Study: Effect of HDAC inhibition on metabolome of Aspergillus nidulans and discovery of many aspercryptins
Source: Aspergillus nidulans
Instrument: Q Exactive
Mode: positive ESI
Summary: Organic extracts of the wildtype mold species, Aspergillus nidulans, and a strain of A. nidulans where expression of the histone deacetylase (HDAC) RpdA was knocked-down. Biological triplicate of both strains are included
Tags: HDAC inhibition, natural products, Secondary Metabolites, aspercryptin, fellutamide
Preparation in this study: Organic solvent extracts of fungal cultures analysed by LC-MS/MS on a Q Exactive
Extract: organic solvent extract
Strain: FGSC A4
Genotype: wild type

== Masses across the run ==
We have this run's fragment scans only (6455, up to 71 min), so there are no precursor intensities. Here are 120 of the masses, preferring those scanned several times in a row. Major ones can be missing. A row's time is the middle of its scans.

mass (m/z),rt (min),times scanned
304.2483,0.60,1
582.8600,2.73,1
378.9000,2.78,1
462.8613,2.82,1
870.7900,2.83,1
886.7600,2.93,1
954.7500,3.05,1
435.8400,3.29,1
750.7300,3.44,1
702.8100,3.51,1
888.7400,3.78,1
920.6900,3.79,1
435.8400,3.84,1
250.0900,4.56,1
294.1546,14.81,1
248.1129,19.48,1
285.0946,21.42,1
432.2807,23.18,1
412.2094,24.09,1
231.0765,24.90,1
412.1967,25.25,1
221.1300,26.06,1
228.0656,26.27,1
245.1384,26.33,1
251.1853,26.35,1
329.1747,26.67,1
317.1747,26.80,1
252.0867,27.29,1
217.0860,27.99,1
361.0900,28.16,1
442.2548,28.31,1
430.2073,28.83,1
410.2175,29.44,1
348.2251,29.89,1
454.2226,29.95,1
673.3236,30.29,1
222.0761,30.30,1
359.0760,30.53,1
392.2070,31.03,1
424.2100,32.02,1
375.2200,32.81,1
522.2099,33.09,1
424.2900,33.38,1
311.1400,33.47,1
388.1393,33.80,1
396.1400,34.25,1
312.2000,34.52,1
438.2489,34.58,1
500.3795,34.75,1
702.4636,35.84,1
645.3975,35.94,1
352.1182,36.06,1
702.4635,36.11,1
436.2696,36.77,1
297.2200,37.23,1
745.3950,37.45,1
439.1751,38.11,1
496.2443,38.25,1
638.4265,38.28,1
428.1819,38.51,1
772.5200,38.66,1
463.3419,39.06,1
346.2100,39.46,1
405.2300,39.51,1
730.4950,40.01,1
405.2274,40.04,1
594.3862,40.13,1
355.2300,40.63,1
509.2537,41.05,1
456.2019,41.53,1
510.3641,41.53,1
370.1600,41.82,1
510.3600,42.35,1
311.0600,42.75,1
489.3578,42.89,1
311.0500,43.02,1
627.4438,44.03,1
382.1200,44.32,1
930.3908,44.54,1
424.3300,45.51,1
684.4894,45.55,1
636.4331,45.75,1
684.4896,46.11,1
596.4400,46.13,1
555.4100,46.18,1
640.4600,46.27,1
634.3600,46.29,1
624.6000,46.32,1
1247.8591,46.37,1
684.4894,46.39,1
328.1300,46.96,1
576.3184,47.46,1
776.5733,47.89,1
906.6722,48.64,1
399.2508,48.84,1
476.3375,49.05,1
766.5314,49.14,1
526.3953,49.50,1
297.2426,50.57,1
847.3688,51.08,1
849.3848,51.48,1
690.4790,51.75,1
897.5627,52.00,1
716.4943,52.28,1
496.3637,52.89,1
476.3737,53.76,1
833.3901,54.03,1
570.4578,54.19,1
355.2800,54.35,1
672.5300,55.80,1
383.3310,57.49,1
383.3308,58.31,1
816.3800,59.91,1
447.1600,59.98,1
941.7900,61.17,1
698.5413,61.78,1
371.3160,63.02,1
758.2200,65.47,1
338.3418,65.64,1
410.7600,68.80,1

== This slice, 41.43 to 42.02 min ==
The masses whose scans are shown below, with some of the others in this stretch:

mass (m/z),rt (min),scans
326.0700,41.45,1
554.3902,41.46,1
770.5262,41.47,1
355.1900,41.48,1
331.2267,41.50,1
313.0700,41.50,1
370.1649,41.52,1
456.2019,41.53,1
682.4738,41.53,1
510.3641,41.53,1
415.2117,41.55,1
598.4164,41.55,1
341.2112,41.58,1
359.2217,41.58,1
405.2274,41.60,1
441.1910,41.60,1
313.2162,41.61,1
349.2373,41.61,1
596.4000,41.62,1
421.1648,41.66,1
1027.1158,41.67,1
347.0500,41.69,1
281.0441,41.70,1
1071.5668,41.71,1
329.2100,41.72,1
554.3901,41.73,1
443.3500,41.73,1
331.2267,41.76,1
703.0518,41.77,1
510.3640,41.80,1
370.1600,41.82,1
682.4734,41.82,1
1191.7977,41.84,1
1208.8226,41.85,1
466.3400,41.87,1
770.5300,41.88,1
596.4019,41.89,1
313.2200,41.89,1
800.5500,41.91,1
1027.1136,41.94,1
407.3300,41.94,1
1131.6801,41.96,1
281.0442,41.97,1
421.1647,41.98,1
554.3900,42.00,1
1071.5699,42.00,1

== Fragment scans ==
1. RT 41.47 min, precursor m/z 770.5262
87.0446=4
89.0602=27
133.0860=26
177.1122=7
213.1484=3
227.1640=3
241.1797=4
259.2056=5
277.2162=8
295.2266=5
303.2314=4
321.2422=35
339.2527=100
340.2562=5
C38H76NO14+; most likely C38H72O14 as [M+NH4]+. No structure assigned.
Assigned peaks: m/z 89.0602 C4H9O2+ | m/z 133.0860 C6H13O3+ | m/z 177.1122 C8H17O4+ | m/z 241.1797 C14H25O3+ | m/z 259.2056 C18H27O+ | m/z 277.2162 C18H29O2+ | m/z 295.2266 C18H31O3+ | m/z 321.2422 C20H33O3+ | m/z 339.2527 C20H35O4+

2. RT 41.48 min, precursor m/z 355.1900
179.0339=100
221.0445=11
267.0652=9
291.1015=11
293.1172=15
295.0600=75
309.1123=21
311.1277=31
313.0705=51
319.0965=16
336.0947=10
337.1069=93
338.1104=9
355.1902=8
Ion formula probably C22H27O4+. Much of the strong signal is not assigned to this ion.

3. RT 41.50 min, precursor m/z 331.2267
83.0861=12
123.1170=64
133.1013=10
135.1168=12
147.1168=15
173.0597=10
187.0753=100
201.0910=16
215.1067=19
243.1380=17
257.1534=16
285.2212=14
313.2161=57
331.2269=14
Ion formula C21H31O3+; adduct and structure open.
Assigned peaks: m/z 83.0861 C6H11+ | m/z 123.1170 C9H15+ | m/z 133.1013 C10H13+ | m/z 135.1168 C10H15+ | m/z 147.1168 C11H15+ | m/z 173.0597 C11H9O2+ | m/z 187.0753 C12H11O2+ | m/z 201.0910 C13H13O2+ | m/z 215.1067 C14H15O2+ | m/z 243.1380 C16H19O2+ (C5H12O lost) | m/z 257.1534 C17H21O2+ (C4H10O lost) | m/z 285.2212 C20H29O+ (CH2O2 lost) | m/z 313.2161 C21H29O2+ (H2O lost) | m/z 331.2269 C21H31O3+ (precursor)

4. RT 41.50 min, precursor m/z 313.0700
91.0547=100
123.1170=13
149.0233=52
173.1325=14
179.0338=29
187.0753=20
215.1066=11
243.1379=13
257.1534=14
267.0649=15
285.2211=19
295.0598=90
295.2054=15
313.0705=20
Ion formula probably C17H13O6+. May be an in-source fragment.
Assigned peaks: m/z 91.0547 C7H7+ | m/z 149.0233 C8H5O3+ | m/z 179.0338 C9H7O4+ | m/z 267.0649 C16H11O4+ (CH2O2 lost) | m/z 295.0598 C17H11O5+ (H2O lost) | m/z 313.0705 C17H13O6+ (precursor)

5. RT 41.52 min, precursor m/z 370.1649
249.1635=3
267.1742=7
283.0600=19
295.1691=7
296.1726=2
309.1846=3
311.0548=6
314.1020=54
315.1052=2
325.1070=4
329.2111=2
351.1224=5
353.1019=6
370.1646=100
Ion formula probably C21H24NO5+.
Assigned peaks: m/z 249.1635 C19H21+ | m/z 267.1742 C19H23O+ | m/z 283.0600 C16H11O5+ (C5H13N lost) | m/z 295.1691 C20H23O2+ (CHNO3 lost) | m/z 314.1020 C17H16NO5+ (C4H8 lost) | m/z 325.1070 C19H17O5+ (C2H7N lost) | m/z 370.1646 C21H24NO5+ (precursor)

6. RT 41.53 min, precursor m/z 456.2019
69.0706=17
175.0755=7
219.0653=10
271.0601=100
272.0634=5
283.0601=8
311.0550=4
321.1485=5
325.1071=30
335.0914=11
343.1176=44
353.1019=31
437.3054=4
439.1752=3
Ion formula C25H30NO7+; adduct and structure open.
Assigned peaks: m/z 69.0706 C5H9+ | m/z 175.0755 C11H11O2+ | m/z 219.0653 C12H11O4+ | m/z 271.0601 C15H11O5+ | m/z 283.0601 C16H11O5+ | m/z 321.1485 C21H21O3+ | m/z 325.1071 C19H17O5+ | m/z 343.1176 C19H19O6+ | m/z 353.1019 C20H17O6+

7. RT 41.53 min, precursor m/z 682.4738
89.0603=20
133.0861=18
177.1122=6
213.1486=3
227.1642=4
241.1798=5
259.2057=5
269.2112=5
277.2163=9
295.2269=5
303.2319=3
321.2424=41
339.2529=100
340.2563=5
C34H68NO12+; most likely C34H64O12 as [M+NH4]+. No structure assigned.
Assigned peaks: m/z 89.0603 C4H9O2+ | m/z 133.0861 C6H13O3+ | m/z 177.1122 C8H17O4+ | m/z 241.1798 C14H25O3+ | m/z 259.2057 C18H27O+ | m/z 269.2112 C16H29O3+ | m/z 277.2163 C18H29O2+ | m/z 295.2269 C18H31O3+ | m/z 321.2424 C20H33O3+ | m/z 339.2529 C20H35O4+

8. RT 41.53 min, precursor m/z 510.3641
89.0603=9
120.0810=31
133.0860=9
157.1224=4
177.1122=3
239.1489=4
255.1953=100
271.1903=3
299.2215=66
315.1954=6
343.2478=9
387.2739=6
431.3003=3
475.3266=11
Ion formula C25H52NO9+; adduct and structure open.
Assigned peaks: m/z 89.0603 C4H9O2+ | m/z 133.0860 C6H13O3+ | m/z 157.1224 C9H17O2+ | m/z 255.1953 C15H27O3+ | m/z 475.3266 C25H47O8+ (H2O + NH3 lost)

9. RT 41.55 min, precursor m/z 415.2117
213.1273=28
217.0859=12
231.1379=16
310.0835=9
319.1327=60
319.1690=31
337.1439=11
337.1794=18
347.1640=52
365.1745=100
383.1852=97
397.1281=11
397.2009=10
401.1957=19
Ion formula C24H31O6+; adduct and structure open.
Assigned peaks: m/z 213.1273 C15H17O+ | m/z 217.0859 C13H13O3+ | m/z 231.1379 C15H19O2+ | m/z 319.1327 C21H19O3+ | m/z 319.1690 C22H23O2+ | m/z 337.1439 C21H21O4+ | m/z 337.1794 C22H25O3+ (C2H6O3 lost) | m/z 347.1640 C23H23O3+ | m/z 365.1745 C23H25O4+ | m/z 383.1852 C23H27O5+ (CH4O lost) | m/z 397.2009 C24H29O5+ (H2O lost) | m/z 401.1957 C23H29O6+ (CH2 lost)

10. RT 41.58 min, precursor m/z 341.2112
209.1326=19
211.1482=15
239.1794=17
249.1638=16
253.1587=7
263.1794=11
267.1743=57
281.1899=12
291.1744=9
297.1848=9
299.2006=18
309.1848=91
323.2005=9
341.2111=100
Ion formula C22H29O3+; adduct and structure open.
Assigned peaks: m/z 209.1326 C16H17+ | m/z 211.1482 C16H19+ | m/z 239.1794 C18H23+ | m/z 249.1638 C19H21+ (C3H8O3 lost) | m/z 253.1587 C18H21O+ (C4H8O2 lost) | m/z 263.1794 C20H23+ (C2H6O3 lost) | m/z 267.1743 C19H23O+ (C3H6O2 lost) | m/z 281.1899 C20H25O+ (C2H4O2 lost) | m/z 291.1744 C21H23O+ | m/z 297.1848 C20H25O2+ (C2H4O lost) | m/z 299.2006 C20H27O2+ (C2H2O lost) | m/z 309.1848 C21H25O2+ (CH4O lost) | m/z 323.2005 C22H27O2+ (H2O lost) | m/z 341.2111 C22H29O3+ (precursor)

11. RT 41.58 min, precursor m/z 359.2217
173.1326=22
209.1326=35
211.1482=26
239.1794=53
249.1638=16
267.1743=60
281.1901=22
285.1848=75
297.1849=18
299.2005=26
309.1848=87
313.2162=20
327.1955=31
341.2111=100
Ion formula C22H31O4+; adduct and structure open.
Assigned peaks: m/z 173.1326 C13H17+ | m/z 209.1326 C16H17+ | m/z 211.1482 C16H19+ | m/z 239.1794 C18H23+ | m/z 249.1638 C19H21+ | m/z 267.1743 C19H23O+ (C3H8O3 lost) | m/z 281.1901 C20H25O+ (C2H6O3 lost) | m/z 285.1848 C19H25O2+ (C3H6O2 lost) | m/z 297.1849 C20H25O2+ (C2H6O2 lost) | m/z 299.2005 C20H27O2+ (C2H4O2 lost) | m/z 309.1848 C21H25O2+ | m/z 313.2162 C21H29O2+ (CH2O2 lost) | m/z 327.1955 C21H27O3+ (CH4O lost) | m/z 341.2111 C22H29O3+ (H2O lost)

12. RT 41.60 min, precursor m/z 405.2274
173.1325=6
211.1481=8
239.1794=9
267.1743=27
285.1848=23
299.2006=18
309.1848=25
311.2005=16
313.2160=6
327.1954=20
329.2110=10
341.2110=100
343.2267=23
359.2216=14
Ion formula C23H33O6+; adduct and structure open.
Assigned peaks: m/z 173.1325 C13H17+ | m/z 211.1481 C16H19+ | m/z 239.1794 C18H23+ | m/z 267.1743 C19H23O+ | m/z 285.1848 C19H25O2+ | m/z 299.2006 C20H27O2+ | m/z 309.1848 C21H25O2+ | m/z 311.2005 C21H27O2+ (C2H6O4 lost) | m/z 313.2160 C21H29O2+ (C2H4O4 lost) | m/z 327.1954 C21H27O3+ (C2H6O3 lost) | m/z 329.2110 C21H29O3+ (C2H4O3 lost) | m/z 341.2110 C22H29O3+ (CH2O2 + H2O lost) | m/z 343.2267 C22H31O3+ (CH2O3 lost) | m/z 359.2216 C22H31O4+ (CH2O2 lost)

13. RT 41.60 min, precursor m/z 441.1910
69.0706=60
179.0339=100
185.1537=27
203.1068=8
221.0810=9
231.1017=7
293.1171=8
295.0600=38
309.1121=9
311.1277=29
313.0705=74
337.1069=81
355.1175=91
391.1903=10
C25H29O7+; most likely C25H28O7 as [M+H]+. No structure assigned.
Assigned peaks: m/z 69.0706 C5H9+ | m/z 179.0339 C9H7O4+ | m/z 185.1537 C11H21O2+ | m/z 203.1068 C13H15O2+ | m/z 221.0810 C12H13O4+ | m/z 231.1017 C14H15O3+ | m/z 293.1171 C19H17O3+ | m/z 295.0600 C17H11O5+ | m/z 309.1121 C19H17O4+ | m/z 311.1277 C19H19O4+ | m/z 313.0705 C17H13O6+ | m/z 337.1069 C20H17O5+ | m/z 355.1175 C20H19O6+ (C5H10O lost)

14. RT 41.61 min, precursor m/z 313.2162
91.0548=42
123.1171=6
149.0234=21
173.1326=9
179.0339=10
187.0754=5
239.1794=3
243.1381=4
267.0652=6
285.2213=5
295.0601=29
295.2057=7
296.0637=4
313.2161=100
Ion formula C21H29O2+; adduct and structure open.
Assigned peaks: m/z 91.0548 C7H7+ | m/z 123.1171 C9H15+ | m/z 173.1326 C13H17+ | m/z 187.0754 C12H11O2+ | m/z 239.1794 C18H23+ (C3H6O2 lost) | m/z 243.1381 C16H19O2+ (C5H10 lost) | m/z 285.2213 C20H29O+ (CO lost) | m/z 295.2057 C21H27O+ (H2O lost) | m/z 313.2161 C21H29O2+ (precursor)

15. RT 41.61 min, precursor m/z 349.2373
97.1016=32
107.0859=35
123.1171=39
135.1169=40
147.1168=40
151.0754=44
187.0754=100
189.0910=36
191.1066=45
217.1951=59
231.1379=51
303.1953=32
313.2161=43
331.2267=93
C21H33O4+; most likely C21H32O4 as [M+H]+. No structure assigned. Likely class: Prenol lipids.
Assigned peaks: m/z 97.1016 C7H13+ | m/z 107.0859 C8H11+ | m/z 123.1171 C9H15+ | m/z 135.1169 C10H15+ | m/z 147.1168 C11H15+ | m/z 151.0754 C9H11O2+ | m/z 187.0754 C12H11O2+ | m/z 189.0910 C12H13O2+ | m/z 191.1066 C12H15O2+ | m/z 217.1951 C16H25+ | m/z 231.1379 C15H19O2+ | m/z 303.1953 C19H27O3+ (C2H6O lost) | m/z 313.2161 C21H29O2+ (2 H2O lost) | m/z 331.2267 C21H31O3+ (H2O lost)

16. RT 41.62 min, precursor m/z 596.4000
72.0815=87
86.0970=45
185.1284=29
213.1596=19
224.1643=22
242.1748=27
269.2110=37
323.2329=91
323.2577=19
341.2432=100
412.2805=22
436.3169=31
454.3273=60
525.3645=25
C30H54N5O7+; most likely C30H53N5O7 as [M+H]+. No structure assigned. Likely class: Peptidomimetics.
Assigned peaks: m/z 72.0815 C4H10N+ | m/z 86.0970 C5H12N+ | m/z 185.1284 C9H17N2O2+ | m/z 213.1596 C11H21N2O2+ | m/z 224.1643 C13H22NO2+ | m/z 242.1748 C13H24NO3+ | m/z 269.2110 C16H29O3+ | m/z 323.2329 C18H31N2O3+ | m/z 412.2805 C21H38N3O5+ | m/z 436.3169 C24H42N3O4+ | m/z 454.3273 C24H44N3O5+ | m/z 525.3645 C27H49N4O6+ (C3H5NO lost)

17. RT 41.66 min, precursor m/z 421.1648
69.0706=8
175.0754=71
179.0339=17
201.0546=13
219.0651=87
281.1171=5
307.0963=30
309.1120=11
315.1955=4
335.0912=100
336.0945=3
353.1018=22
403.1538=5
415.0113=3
Ion formula C25H25O6+; adduct and structure open.
Assigned peaks: m/z 69.0706 C5H9+ | m/z 175.0754 C11H11O2+ | m/z 179.0339 C9H7O4+ | m/z 201.0546 C12H9O3+ | m/z 219.0651 C12H11O4+ | m/z 281.1171 C18H17O3+ | m/z 307.0963 C19H15O4+ | m/z 309.1120 C19H17O4+ | m/z 335.0912 C20H15O5+ (C5H10O lost) | m/z 353.1018 C20H17O6+ (C5H8 lost) | m/z 403.1538 C25H23O5+ (H2O lost)

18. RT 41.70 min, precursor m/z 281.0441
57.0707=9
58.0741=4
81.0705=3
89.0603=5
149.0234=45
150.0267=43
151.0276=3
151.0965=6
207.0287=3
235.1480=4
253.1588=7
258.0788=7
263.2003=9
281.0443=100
Small ions: 89.0603 C4H9O2+, 81.0705 C6H9+, 57.0707 C4H9+.

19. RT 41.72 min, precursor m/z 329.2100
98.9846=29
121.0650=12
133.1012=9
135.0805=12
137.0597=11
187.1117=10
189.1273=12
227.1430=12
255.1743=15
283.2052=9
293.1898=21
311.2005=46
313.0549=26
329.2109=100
Ion formula C21H29O3+; adduct and structure open.
Assigned peaks: m/z 121.0650 C8H9O+ | m/z 133.1012 C10H13+ | m/z 135.0805 C9H11O+ | m/z 137.0597 C8H9O2+ | m/z 187.1117 C13H15O+ | m/z 189.1273 C13H17O+ | m/z 227.1430 C16H19O+ | m/z 255.1743 C18H23O+ (C3H6O2 lost) | m/z 283.2052 C20H27O+ (CH2O2 lost) | m/z 293.1898 C21H25O+ (2 H2O lost) | m/z 311.2005 C21H27O2+ (H2O lost) | m/z 329.2109 C21H29O3+ (precursor)

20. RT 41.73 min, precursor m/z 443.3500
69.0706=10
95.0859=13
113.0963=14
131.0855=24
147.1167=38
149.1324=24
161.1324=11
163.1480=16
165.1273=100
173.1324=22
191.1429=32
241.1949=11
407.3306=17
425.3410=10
Ion formula C29H47O3+; adduct and structure open.
Assigned peaks: m/z 69.0706 C5H9+ | m/z 95.0859 C7H11+ | m/z 113.0963 C7H13O+ | m/z 131.0855 C10H11+ | m/z 147.1167 C11H15+ | m/z 149.1324 C11H17+ | m/z 161.1324 C12H17+ | m/z 163.1480 C12H19+ | m/z 165.1273 C11H17O+ | m/z 173.1324 C13H17+ | m/z 191.1429 C13H19O+ | m/z 241.1949 C18H25+ | m/z 407.3306 C29H43O+ (2 H2O lost) | m/z 425.3410 C29H45O2+ (H2O lost)

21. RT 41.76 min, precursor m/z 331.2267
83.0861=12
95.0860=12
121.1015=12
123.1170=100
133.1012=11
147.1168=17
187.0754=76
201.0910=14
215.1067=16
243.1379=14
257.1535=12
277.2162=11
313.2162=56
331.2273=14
Ion formula C21H31O3+; adduct and structure open.
Assigned peaks: m/z 83.0861 C6H11+ | m/z 95.0860 C7H11+ | m/z 121.1015 C9H13+ | m/z 123.1170 C9H15+ | m/z 133.1012 C10H13+ | m/z 147.1168 C11H15+ | m/z 187.0754 C12H11O2+ | m/z 201.0910 C13H13O2+ | m/z 215.1067 C14H15O2+ | m/z 243.1379 C16H19O2+ (C5H12O lost) | m/z 257.1535 C17H21O2+ (C4H10O lost) | m/z 277.2162 C18H29O2+ (C3H2O lost) | m/z 313.2162 C21H29O2+ (H2O lost) | m/z 331.2273 C21H31O3+ (precursor)

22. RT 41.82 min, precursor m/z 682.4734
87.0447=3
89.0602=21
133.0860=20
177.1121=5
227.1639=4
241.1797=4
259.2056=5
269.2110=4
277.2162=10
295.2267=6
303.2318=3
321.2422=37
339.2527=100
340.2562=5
C34H68NO12+; most likely C34H64O12 as [M+NH4]+. No structure assigned.
Assigned peaks: m/z 89.0602 C4H9O2+ | m/z 133.0860 C6H13O3+ | m/z 177.1121 C8H17O4+ | m/z 259.2056 C18H27O+ | m/z 269.2110 C16H29O3+ | m/z 277.2162 C18H29O2+ | m/z 295.2267 C18H31O3+ | m/z 321.2422 C20H33O3+ | m/z 339.2527 C20H35O4+

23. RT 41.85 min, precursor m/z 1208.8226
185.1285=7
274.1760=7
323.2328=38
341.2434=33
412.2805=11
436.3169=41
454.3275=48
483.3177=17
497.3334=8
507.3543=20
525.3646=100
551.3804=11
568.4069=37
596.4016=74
Ion formula C60H110N11O14+; adduct and structure open. Another ion of the same compound would help confirm this. Much of the strong signal is not assigned to this ion.

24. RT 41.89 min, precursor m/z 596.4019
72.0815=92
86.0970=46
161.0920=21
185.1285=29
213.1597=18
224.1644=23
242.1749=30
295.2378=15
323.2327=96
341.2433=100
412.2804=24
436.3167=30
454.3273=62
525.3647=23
C30H54N5O7+; most likely C30H53N5O7 as [M+H]+. No structure assigned. Likely class: Peptidomimetics.
Assigned peaks: m/z 72.0815 C4H10N+ | m/z 86.0970 C5H12N+ | m/z 161.0920 C6H13N2O3+ | m/z 185.1285 C9H17N2O2+ | m/z 213.1597 C11H21N2O2+ | m/z 224.1644 C13H22NO2+ | m/z 242.1749 C13H24NO3+ | m/z 295.2378 C17H31N2O2+ | m/z 412.2804 C21H38N3O5+ | m/z 436.3167 C24H42N3O4+ | m/z 454.3273 C24H44N3O5+ | m/z 525.3647 C27H49N4O6+ (C3H5NO lost)

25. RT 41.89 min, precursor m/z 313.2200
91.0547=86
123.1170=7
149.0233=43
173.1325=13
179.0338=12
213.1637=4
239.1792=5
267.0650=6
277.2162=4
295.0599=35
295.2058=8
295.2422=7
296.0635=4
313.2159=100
Small ions: 123.1170 C9H15+, 91.0547 C7H7+. Often a marker: 91.0547 (benzyl or tropylium); isomers are possible.

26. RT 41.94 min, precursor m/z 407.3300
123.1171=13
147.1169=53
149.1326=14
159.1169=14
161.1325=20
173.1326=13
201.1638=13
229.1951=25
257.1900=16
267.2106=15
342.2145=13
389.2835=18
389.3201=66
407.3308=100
Ion formula probably C29H43O+.
Assigned peaks: m/z 123.1171 C9H15+ | m/z 147.1169 C11H15+ | m/z 149.1326 C11H17+ | m/z 159.1169 C12H15+ | m/z 161.1325 C12H17+ | m/z 173.1326 C13H17+ | m/z 201.1638 C15H21+ | m/z 229.1951 C17H25+ | m/z 257.1900 C18H25O+ | m/z 267.2106 C20H27+ | m/z 389.3201 C29H41+ (H2O lost) | m/z 407.3308 C29H43O+ (precursor)

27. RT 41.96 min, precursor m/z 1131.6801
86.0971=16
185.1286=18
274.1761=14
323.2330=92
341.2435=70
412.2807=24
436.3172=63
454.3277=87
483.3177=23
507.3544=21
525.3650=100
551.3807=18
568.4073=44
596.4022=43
Small ions: 86.0971 C5H12N+. Often a marker: 86.0971 (leucine or isoleucine immonium); isomers are possible.

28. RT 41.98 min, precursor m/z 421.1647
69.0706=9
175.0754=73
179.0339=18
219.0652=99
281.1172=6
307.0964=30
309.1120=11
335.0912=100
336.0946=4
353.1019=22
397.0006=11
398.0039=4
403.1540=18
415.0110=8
Ion formula C25H25O6+; adduct and structure open.
Assigned peaks: m/z 69.0706 C5H9+ | m/z 175.0754 C11H11O2+ | m/z 179.0339 C9H7O4+ | m/z 219.0652 C12H11O4+ | m/z 281.1172 C18H17O3+ | m/z 307.0964 C19H15O4+ | m/z 309.1120 C19H17O4+ | m/z 335.0912 C20H15O5+ (C5H10O lost) | m/z 353.1019 C20H17O6+ (C5H8 lost) | m/z 403.1540 C25H23O5+ (H2O lost)

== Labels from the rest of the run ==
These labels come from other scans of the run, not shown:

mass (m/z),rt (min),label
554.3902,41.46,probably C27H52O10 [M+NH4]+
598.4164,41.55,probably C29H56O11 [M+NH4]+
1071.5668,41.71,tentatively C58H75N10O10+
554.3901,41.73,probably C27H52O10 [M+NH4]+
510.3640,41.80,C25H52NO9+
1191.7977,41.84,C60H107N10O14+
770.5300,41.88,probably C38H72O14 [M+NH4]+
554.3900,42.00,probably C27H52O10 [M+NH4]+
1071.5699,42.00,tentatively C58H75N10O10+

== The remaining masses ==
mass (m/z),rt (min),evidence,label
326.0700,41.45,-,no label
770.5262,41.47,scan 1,probably C38H72O14 [M+NH4]+
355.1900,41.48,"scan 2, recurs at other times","tentatively C22H27O4+ (the spectrum may be mixed) (perhaps background, or a peak's tail)"
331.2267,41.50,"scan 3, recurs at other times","C21H31O3+ (perhaps background, or a peak's tail)"
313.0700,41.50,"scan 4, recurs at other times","tentatively C17H13O6+ (perhaps background, or a peak's tail)"
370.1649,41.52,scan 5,tentatively C21H24NO5+
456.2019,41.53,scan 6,C25H30NO7+
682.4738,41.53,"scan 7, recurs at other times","probably C34H64O12 [M+NH4]+ (perhaps background, or a peak's tail)"
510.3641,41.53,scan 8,C25H52NO9+
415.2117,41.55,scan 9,C24H31O6+
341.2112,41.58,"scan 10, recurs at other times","C22H29O3+ (perhaps background, or a peak's tail)"
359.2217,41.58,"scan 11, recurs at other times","C22H31O4+ (perhaps background, or a peak's tail)"
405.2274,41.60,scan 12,C23H33O6+
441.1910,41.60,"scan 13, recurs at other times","probably C25H28O7 [M+H]+ (perhaps background, or a peak's tail)"
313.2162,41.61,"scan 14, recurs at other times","C21H29O2+ (perhaps background, or a peak's tail)"
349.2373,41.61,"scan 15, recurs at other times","probably C21H32O4 [M+H]+ (perhaps background, or a peak's tail)"
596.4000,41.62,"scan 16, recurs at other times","probably C30H53N5O7 [M+H]+ (perhaps background, or a peak's tail)"
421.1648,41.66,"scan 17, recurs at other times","C25H25O6+ (perhaps background, or a peak's tail)"
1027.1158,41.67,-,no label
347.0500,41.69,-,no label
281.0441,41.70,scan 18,no label
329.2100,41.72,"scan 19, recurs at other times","C21H29O3+ (perhaps background, or a peak's tail)"
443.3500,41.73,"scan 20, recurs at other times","C29H47O3+ (perhaps background, or a peak's tail)"
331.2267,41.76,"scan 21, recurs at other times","C21H31O3+ (perhaps background, or a peak's tail)"
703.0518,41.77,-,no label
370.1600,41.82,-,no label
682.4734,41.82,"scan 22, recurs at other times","probably C34H64O12 [M+NH4]+ (perhaps background, or a peak's tail)"
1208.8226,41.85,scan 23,probably C60H110N11O14+ (the spectrum may be mixed)
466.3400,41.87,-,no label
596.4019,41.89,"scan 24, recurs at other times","probably C30H53N5O7 [M+H]+ (perhaps background, or a peak's tail)"
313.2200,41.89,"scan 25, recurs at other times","no label (perhaps background, or a peak's tail)"
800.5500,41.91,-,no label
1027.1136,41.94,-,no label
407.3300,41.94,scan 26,tentatively C29H43O+
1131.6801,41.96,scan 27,no label
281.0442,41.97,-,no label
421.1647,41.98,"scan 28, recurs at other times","C25H25O6+ (perhaps background, or a peak's tail)"